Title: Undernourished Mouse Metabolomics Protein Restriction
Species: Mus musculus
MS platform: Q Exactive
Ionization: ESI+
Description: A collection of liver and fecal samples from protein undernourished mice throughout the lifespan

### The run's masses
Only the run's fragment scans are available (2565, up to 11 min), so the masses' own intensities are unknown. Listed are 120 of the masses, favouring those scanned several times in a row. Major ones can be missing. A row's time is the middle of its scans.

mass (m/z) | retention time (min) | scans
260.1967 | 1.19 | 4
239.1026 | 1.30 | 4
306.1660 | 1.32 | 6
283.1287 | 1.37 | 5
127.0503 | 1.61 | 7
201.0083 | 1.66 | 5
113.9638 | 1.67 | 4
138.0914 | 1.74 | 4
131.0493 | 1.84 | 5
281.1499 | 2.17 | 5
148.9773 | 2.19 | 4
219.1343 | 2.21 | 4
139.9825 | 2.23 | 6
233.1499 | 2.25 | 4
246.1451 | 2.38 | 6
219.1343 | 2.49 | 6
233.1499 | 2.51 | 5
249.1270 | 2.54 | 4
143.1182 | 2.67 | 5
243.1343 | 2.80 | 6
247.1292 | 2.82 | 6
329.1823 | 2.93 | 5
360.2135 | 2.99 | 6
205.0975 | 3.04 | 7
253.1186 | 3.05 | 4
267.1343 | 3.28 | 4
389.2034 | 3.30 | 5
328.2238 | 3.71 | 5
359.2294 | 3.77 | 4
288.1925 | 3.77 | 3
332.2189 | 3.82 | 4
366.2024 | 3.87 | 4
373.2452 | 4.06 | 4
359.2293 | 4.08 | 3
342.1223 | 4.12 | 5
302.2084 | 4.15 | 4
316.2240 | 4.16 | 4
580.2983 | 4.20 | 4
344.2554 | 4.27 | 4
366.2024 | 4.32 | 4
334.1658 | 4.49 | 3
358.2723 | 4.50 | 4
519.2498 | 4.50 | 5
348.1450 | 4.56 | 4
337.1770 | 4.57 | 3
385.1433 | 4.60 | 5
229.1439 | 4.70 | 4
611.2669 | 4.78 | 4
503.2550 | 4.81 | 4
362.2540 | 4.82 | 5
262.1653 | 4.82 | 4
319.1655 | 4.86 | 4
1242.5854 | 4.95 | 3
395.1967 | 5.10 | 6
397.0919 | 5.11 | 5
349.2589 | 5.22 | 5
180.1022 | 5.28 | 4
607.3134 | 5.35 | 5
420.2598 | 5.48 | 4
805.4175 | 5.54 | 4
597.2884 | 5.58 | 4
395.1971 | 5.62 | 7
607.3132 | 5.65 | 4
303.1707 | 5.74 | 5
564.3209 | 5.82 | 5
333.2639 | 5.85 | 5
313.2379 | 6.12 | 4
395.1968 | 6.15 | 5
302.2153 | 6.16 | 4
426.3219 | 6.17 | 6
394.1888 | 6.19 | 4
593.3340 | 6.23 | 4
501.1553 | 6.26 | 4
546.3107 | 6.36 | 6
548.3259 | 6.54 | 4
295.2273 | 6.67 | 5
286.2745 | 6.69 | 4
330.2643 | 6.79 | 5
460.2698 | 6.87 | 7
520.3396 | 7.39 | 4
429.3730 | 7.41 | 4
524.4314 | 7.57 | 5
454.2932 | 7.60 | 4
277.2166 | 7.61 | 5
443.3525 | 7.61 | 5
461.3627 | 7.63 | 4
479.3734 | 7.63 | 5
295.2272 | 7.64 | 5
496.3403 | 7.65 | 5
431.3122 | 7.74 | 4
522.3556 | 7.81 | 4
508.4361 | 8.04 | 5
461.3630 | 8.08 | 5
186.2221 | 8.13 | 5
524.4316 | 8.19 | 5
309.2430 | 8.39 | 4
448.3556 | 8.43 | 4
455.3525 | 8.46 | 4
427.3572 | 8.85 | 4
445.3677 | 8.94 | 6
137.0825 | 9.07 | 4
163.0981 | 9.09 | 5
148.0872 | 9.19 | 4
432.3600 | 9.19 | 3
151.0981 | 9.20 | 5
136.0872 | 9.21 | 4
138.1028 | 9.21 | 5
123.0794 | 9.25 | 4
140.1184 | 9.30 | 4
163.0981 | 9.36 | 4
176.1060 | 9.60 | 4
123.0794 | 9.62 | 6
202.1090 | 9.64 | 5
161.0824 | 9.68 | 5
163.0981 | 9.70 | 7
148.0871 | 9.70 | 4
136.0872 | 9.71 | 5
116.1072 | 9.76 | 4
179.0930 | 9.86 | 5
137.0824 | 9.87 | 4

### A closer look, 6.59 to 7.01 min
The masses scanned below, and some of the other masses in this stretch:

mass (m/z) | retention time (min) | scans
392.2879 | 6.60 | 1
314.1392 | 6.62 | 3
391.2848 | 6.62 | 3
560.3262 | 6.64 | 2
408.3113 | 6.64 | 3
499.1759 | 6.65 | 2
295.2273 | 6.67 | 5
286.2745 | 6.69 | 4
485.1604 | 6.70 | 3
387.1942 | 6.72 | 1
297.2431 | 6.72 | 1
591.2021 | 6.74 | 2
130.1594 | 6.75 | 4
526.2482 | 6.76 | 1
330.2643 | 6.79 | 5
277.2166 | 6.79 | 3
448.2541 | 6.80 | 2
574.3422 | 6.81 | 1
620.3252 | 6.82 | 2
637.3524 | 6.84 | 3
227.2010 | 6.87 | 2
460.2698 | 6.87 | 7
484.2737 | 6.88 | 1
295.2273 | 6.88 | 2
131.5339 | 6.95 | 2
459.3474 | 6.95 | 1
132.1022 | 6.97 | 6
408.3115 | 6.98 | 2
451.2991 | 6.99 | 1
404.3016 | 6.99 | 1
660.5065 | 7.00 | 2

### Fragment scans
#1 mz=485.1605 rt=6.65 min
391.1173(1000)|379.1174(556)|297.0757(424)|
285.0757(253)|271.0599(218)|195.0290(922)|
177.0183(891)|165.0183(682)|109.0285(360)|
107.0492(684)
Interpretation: C29H25O7+; most likely C29H24O7 as [M+H]+. No structure assigned. Likely class: Diarylheptanoids.
Peak formulas, by exact mass:
  391.1173: C23H19O6+ loss of C6H6O
  379.1174: C22H19O6+
  297.0757: C17H13O5+
  285.0757: C16H13O5+
  271.0599: C15H11O5+
  195.0290: C9H7O5+
  177.0183: C9H5O4+
  165.0183: C8H5O4+
  109.0285: C6H5O2+
  107.0492: C7H7O+

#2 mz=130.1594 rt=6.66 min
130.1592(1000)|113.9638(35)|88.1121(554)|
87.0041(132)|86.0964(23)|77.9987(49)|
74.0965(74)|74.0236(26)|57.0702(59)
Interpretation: Ion formula C8H20N+; adduct and structure open. Likely class: Organonitrogen compounds.
Peak formulas, by exact mass:
  130.1592: C8H20N+ precursor
  88.1121: C5H14N+ loss of C3H6
  86.0964: C5H12N+ loss of C3H8
  74.0965: C4H12N+ loss of C4H8
  57.0702: C4H9+ loss of C4H11N

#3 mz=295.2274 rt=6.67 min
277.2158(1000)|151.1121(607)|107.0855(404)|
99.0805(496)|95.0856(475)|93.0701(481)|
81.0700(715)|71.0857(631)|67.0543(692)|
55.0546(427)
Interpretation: Ion formula C18H31O3+; adduct and structure open.
Peak formulas, by exact mass:
  277.2158: C18H29O2+ loss of H2O
  151.1121: C10H15O+
  107.0855: C8H11+
  99.0805: C6H11O+
  95.0856: C7H11+
  93.0701: C7H9+
  81.0700: C6H9+
  71.0857: C5H11+
  67.0543: C5H7+
  55.0546: C4H7+

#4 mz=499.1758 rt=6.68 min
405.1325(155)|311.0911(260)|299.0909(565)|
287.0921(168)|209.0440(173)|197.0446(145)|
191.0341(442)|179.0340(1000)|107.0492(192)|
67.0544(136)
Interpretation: C30H27O7+; most likely C30H26O7 as [M+H]+. No structure assigned.
Peak formulas, by exact mass:
  405.1325: C24H21O6+ loss of C6H6O
  311.0911: C18H15O5+
  299.0909: C17H15O5+
  287.0921: C16H15O5+
  209.0440: C10H9O5+
  197.0446: C9H9O5+
  191.0341: C10H7O4+
  179.0340: C9H7O4+
  107.0492: C7H7O+
  67.0544: C5H7+
Possible structures for C30H26O7 [M+H]+ (probability):
  COc1c(Cc2ccccc2O)c(O)c2c(c1Cc1ccccc1O)OC(c1ccc(O)cc1)CC2=O (in silico), p=0.04
  COc1c(Cc2ccccc2O)c(O)c(Cc2ccccc2O)c(O)c1C(=O)C=Cc1cccc(O)c1 (in silico), p=0.03
  COc1c(Cc2ccccc2O)c(O)c(Cc2ccccc2O)c2c1C(=O)CC(c1ccc(O)cc1)O2 (in silico), p=0.03
  something else, p=0.90

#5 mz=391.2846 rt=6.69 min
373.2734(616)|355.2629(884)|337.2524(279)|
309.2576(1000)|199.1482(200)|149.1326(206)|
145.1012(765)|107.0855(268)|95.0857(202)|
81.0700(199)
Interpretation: Level 2: 12-Ketolithocholic acid | C24H38O4 | [M+H]+ | CC(CCC(=O)O)C1CCC2C3CCC4CC(O)CCC4(C)C3CC(=O)C12C. Class: Lipids and lipid-like molecules / Steroids and steroid derivatives.
Peak formulas, by exact mass:
  373.2734: C24H37O3+ loss of H2O
  355.2629: C24H35O2+ loss of 2 H2O
  337.2524: C24H33O+ loss of 3 H2O
  309.2576: C23H33+
  199.1482: C15H19+
  149.1326: C11H17+
  145.1012: C11H13+
  107.0855: C8H11+
  95.0857: C7H11+
  81.0700: C6H9+

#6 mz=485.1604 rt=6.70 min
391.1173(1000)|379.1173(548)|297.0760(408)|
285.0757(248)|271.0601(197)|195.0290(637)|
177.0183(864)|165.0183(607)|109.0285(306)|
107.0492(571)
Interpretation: C29H25O7+; most likely C29H24O7 as [M+H]+. No structure assigned. Likely class: Diarylheptanoids.
Peak formulas, by exact mass:
  391.1173: C23H19O6+ loss of C6H6O
  379.1173: C22H19O6+
  297.0760: C17H13O5+
  285.0757: C16H13O5+
  271.0601: C15H11O5+
  195.0290: C9H7O5+
  177.0183: C9H5O4+
  165.0183: C8H5O4+
  109.0285: C6H5O2+
  107.0492: C7H7O+

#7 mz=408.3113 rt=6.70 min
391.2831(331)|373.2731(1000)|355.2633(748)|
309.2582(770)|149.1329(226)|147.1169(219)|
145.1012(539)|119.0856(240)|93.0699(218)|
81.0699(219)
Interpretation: Comes out with scan 5, and together they fit one molecule, C24H38O4, as [M+H]+ there and [M+NH4]+ here. Putatively 12-Ketolithocholic acid (C24H38O4, [M+NH4]+): CC(CCC(=O)O)C1CCC2C3CCC4CC(O)CCC4(C)C3CC(=O)C12C. (Steroids and steroid derivatives).
Peak formulas, by exact mass:
  391.2831: C24H39O4+ loss of NH3
  373.2731: C24H37O3+ loss of H2O + NH3
  355.2633: C24H35O2+ loss of 2 H2O + NH3
  309.2582: C23H33+
  149.1329: C11H17+
  147.1169: C11H15+
  145.1012: C11H13+
  119.0856: C9H11+
  93.0699: C7H9+
  81.0699: C6H9+

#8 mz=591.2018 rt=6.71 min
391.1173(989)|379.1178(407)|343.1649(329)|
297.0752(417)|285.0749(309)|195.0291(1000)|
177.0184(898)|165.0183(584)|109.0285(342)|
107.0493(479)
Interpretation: C36H31O8+; most likely C36H30O8 as [M+H]+. No structure assigned. Likely class: Diarylheptanoids.
Peak formulas, by exact mass:
  391.1173: C23H19O6+
  379.1178: C22H19O6+
  297.0752: C17H13O5+
  285.0749: C16H13O5+
  195.0291: C9H7O5+
  177.0184: C9H5O4+
  165.0183: C8H5O4+
  109.0285: C6H5O2+
  107.0493: C7H7O+

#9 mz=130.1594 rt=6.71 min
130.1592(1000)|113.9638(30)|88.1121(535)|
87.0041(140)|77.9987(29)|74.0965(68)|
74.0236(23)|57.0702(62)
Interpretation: Ion formula C8H20N+; adduct and structure open. Likely class: Organonitrogen compounds.
Peak formulas, by exact mass:
  130.1592: C8H20N+ precursor
  88.1121: C5H14N+ loss of C3H6
  74.0965: C4H12N+ loss of C4H8
  57.0702: C4H9+ loss of C4H11N

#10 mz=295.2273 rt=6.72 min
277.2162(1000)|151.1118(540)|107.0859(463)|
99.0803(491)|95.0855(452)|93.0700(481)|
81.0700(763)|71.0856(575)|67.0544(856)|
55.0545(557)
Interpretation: Ion formula C18H31O3+; adduct and structure open.
Peak formulas, by exact mass:
  277.2162: C18H29O2+ loss of H2O
  151.1118: C10H15O+
  107.0859: C8H11+
  99.0803: C6H11O+
  95.0855: C7H11+
  93.0700: C7H9+
  81.0700: C6H9+
  71.0856: C5H11+
  67.0544: C5H7+
  55.0545: C4H7+

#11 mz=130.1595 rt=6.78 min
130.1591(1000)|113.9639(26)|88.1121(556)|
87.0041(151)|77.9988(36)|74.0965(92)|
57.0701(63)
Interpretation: Ion formula C8H20N+; adduct and structure open. Likely class: Organonitrogen compounds.
Peak formulas, by exact mass:
  130.1591: C8H20N+ precursor
  88.1121: C5H14N+ loss of C3H6
  74.0965: C4H12N+ loss of C4H8
  57.0701: C4H9+ loss of C4H11N

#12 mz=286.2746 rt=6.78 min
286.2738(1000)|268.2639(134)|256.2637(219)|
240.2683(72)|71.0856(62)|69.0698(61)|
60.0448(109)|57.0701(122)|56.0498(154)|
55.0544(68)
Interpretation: Ion formula C17H36NO2+; adduct and structure open. Likely class: Organooxygen compounds.
Peak formulas, by exact mass:
  286.2738: C17H36NO2+ precursor
  268.2639: C17H34NO+ loss of H2O
  256.2637: C16H34NO+ loss of CH2O
  240.2683: C16H34N+ loss of CH2O2
  71.0856: C5H11+
  69.0698: C5H9+
  60.0448: C2H6NO+
  57.0701: C4H9+
  56.0498: C3H6N+
  55.0544: C4H7+

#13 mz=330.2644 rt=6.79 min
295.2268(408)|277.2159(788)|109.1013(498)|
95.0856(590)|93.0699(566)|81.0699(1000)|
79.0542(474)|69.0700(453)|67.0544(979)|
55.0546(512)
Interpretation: C18H36NO4+; most likely C18H32O4 as [M+NH4]+. No structure assigned.
Peak formulas, by exact mass:
  295.2268: C18H31O3+ loss of H2O + NH3
  277.2159: C18H29O2+ loss of 2 H2O + NH3
  109.1013: C8H13+
  95.0856: C7H11+
  93.0699: C7H9+
  81.0699: C6H9+
  79.0542: C6H7+
  69.0700: C5H9+
  67.0544: C5H7+
  55.0546: C4H7+

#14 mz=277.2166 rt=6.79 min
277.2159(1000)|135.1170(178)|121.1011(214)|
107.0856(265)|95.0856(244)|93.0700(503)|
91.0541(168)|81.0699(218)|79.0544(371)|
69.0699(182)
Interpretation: Comes out with scan 13, and the two masses fit one molecule, C18H32O4, as [M+NH4]+ there and [M+H-2H2O]+ here. So this ion is probably C18H29O2+.
Peak formulas, by exact mass:
  277.2159: C18H29O2+ precursor
  135.1170: C10H15+
  121.1011: C9H13+
  107.0856: C8H11+
  95.0856: C7H11+
  93.0700: C7H9+
  91.0541: C7H7+
  81.0699: C6H9+
  79.0544: C6H7+
  69.0699: C5H9+

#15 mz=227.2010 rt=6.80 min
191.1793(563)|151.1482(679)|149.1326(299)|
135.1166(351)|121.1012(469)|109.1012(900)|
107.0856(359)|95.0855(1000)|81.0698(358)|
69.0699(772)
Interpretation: C14H27O2+; most likely C14H26O2 as [M+H]+. No structure assigned.
Peak formulas, by exact mass:
  191.1793: C14H23+ loss of 2 H2O
  151.1482: C11H19+ loss of C3H8O2
  149.1326: C11H17+
  121.1012: C9H13+
  109.1012: C8H13+
  107.0856: C8H11+
  95.0855: C7H11+
  81.0698: C6H9+
  69.0699: C5H9+

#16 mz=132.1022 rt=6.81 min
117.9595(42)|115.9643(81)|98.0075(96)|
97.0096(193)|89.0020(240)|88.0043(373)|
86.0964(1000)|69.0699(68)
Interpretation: C6H14NO2+; most likely C6H13NO2 as [M+H]+. No structure assigned. Likely class: Carboxylic acids and derivatives.
Peak formulas, by exact mass:
  86.0964: C5H12N+ loss of CH2O2
  69.0699: C5H9+ loss of CH5NO2
Possible structures for C6H13NO2 [M+H]+ (probability):
  Leucine, CC(C)CC(N)C(=O)O, p=0.13
  Isoleucine, CCC(C)C(N)C(=O)O, p=0.06
  Norleucine, CCCCC(N)C(=O)O, p=0.04
  something else, p=0.77

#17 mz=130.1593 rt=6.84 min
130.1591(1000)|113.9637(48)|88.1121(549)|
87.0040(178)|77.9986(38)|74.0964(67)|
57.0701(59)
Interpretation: Ion formula C8H20N+; adduct and structure open. Likely class: Organonitrogen compounds.
Peak formulas, by exact mass:
  130.1591: C8H20N+ precursor
  88.1121: C5H14N+ loss of C3H6
  74.0964: C4H12N+ loss of C4H8
  57.0701: C4H9+ loss of C4H11N

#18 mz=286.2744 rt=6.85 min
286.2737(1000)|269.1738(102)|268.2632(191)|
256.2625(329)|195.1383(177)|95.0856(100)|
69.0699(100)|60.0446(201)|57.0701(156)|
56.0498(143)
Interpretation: Ion formula C17H36NO2+; adduct and structure open.
Peak formulas, by exact mass:
  286.2737: C17H36NO2+ precursor
  268.2632: C17H34NO+ loss of H2O
  256.2625: C16H34NO+ loss of CH2O
  95.0856: C7H11+
  69.0699: C5H9+
  60.0446: C2H6NO+
  57.0701: C4H9+
  56.0498: C3H6N+

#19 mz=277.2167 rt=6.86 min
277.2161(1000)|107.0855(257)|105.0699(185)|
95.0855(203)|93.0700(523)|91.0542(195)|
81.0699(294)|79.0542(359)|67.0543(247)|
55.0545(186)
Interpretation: Comes out with scan 13, and together they fit one molecule, C18H32O4, as [M+NH4]+ there and [M+H-2H2O]+ here. That would make the ion C18H29O2+.
Peak formulas, by exact mass:
  277.2161: C18H29O2+ precursor
  107.0855: C8H11+
  105.0699: C8H9+
  95.0855: C7H11+
  93.0700: C7H9+
  91.0542: C7H7+
  81.0699: C6H9+
  79.0542: C6H7+
  67.0543: C5H7+
  55.0545: C4H7+

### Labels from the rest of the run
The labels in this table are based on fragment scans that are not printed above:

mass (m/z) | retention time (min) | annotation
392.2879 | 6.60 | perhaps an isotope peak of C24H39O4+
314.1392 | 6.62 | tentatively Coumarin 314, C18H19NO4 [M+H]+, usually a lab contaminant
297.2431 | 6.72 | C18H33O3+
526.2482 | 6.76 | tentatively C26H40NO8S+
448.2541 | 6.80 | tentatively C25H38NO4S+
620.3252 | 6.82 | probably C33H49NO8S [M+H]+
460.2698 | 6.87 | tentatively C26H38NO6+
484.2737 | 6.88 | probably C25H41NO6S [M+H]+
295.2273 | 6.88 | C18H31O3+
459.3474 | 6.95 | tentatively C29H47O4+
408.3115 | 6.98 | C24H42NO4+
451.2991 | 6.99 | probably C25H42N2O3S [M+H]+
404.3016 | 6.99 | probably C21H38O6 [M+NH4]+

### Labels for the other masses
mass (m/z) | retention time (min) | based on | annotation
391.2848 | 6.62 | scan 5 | putatively 12-Ketolithocholic acid, C24H38O4 [M+H]+
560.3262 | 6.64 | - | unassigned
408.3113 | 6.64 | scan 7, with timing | probably [M+NH4]+ of the molecule that gives 391.2848 (putatively 12-Ketolithocholic acid)
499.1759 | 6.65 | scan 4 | probably C30H26O7 [M+H]+
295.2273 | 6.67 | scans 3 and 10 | C18H31O3+
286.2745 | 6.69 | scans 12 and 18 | C17H36NO2+
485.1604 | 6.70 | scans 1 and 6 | probably C29H24O7 [M+H]+
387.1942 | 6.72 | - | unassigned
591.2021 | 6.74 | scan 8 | probably C36H30O8 [M+H]+
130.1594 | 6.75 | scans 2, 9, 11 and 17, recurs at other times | C8H20N+ (perhaps background, or a peak's tail)
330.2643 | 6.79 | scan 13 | probably C18H32O4 [M+NH4]+
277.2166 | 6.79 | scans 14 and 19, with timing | probably [M+H-2H2O]+ of the molecule that gives 330.2643 (C18H32O4)
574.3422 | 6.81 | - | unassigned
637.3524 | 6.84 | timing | probably [M+NH4]+ of the molecule that gives 620.3252 (C33H49NO8S)
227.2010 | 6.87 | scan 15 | probably C14H26O2 [M+H]+
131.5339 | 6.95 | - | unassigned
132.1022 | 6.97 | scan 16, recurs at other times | probably C6H13NO2 [M+H]+ (perhaps background, or a peak's tail)
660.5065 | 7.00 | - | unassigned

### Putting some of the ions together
- At 6.62 min, 2 masses probably come from one molecule, putatively 12-Ketolithocholic acid (C24H38O4): 391.2848 [M+H]+ and 408.3113 [M+NH4]+.
- At 6.79 min, 2 masses probably come from one molecule, C18H32O4: 330.2643 [M+NH4]+ and 277.2166 [M+H-2H2O]+.
- At 6.82 min, 2 masses probably come from one molecule, C33H49NO8S: 620.3252 [M+H]+ and 637.3524 [M+NH4]+.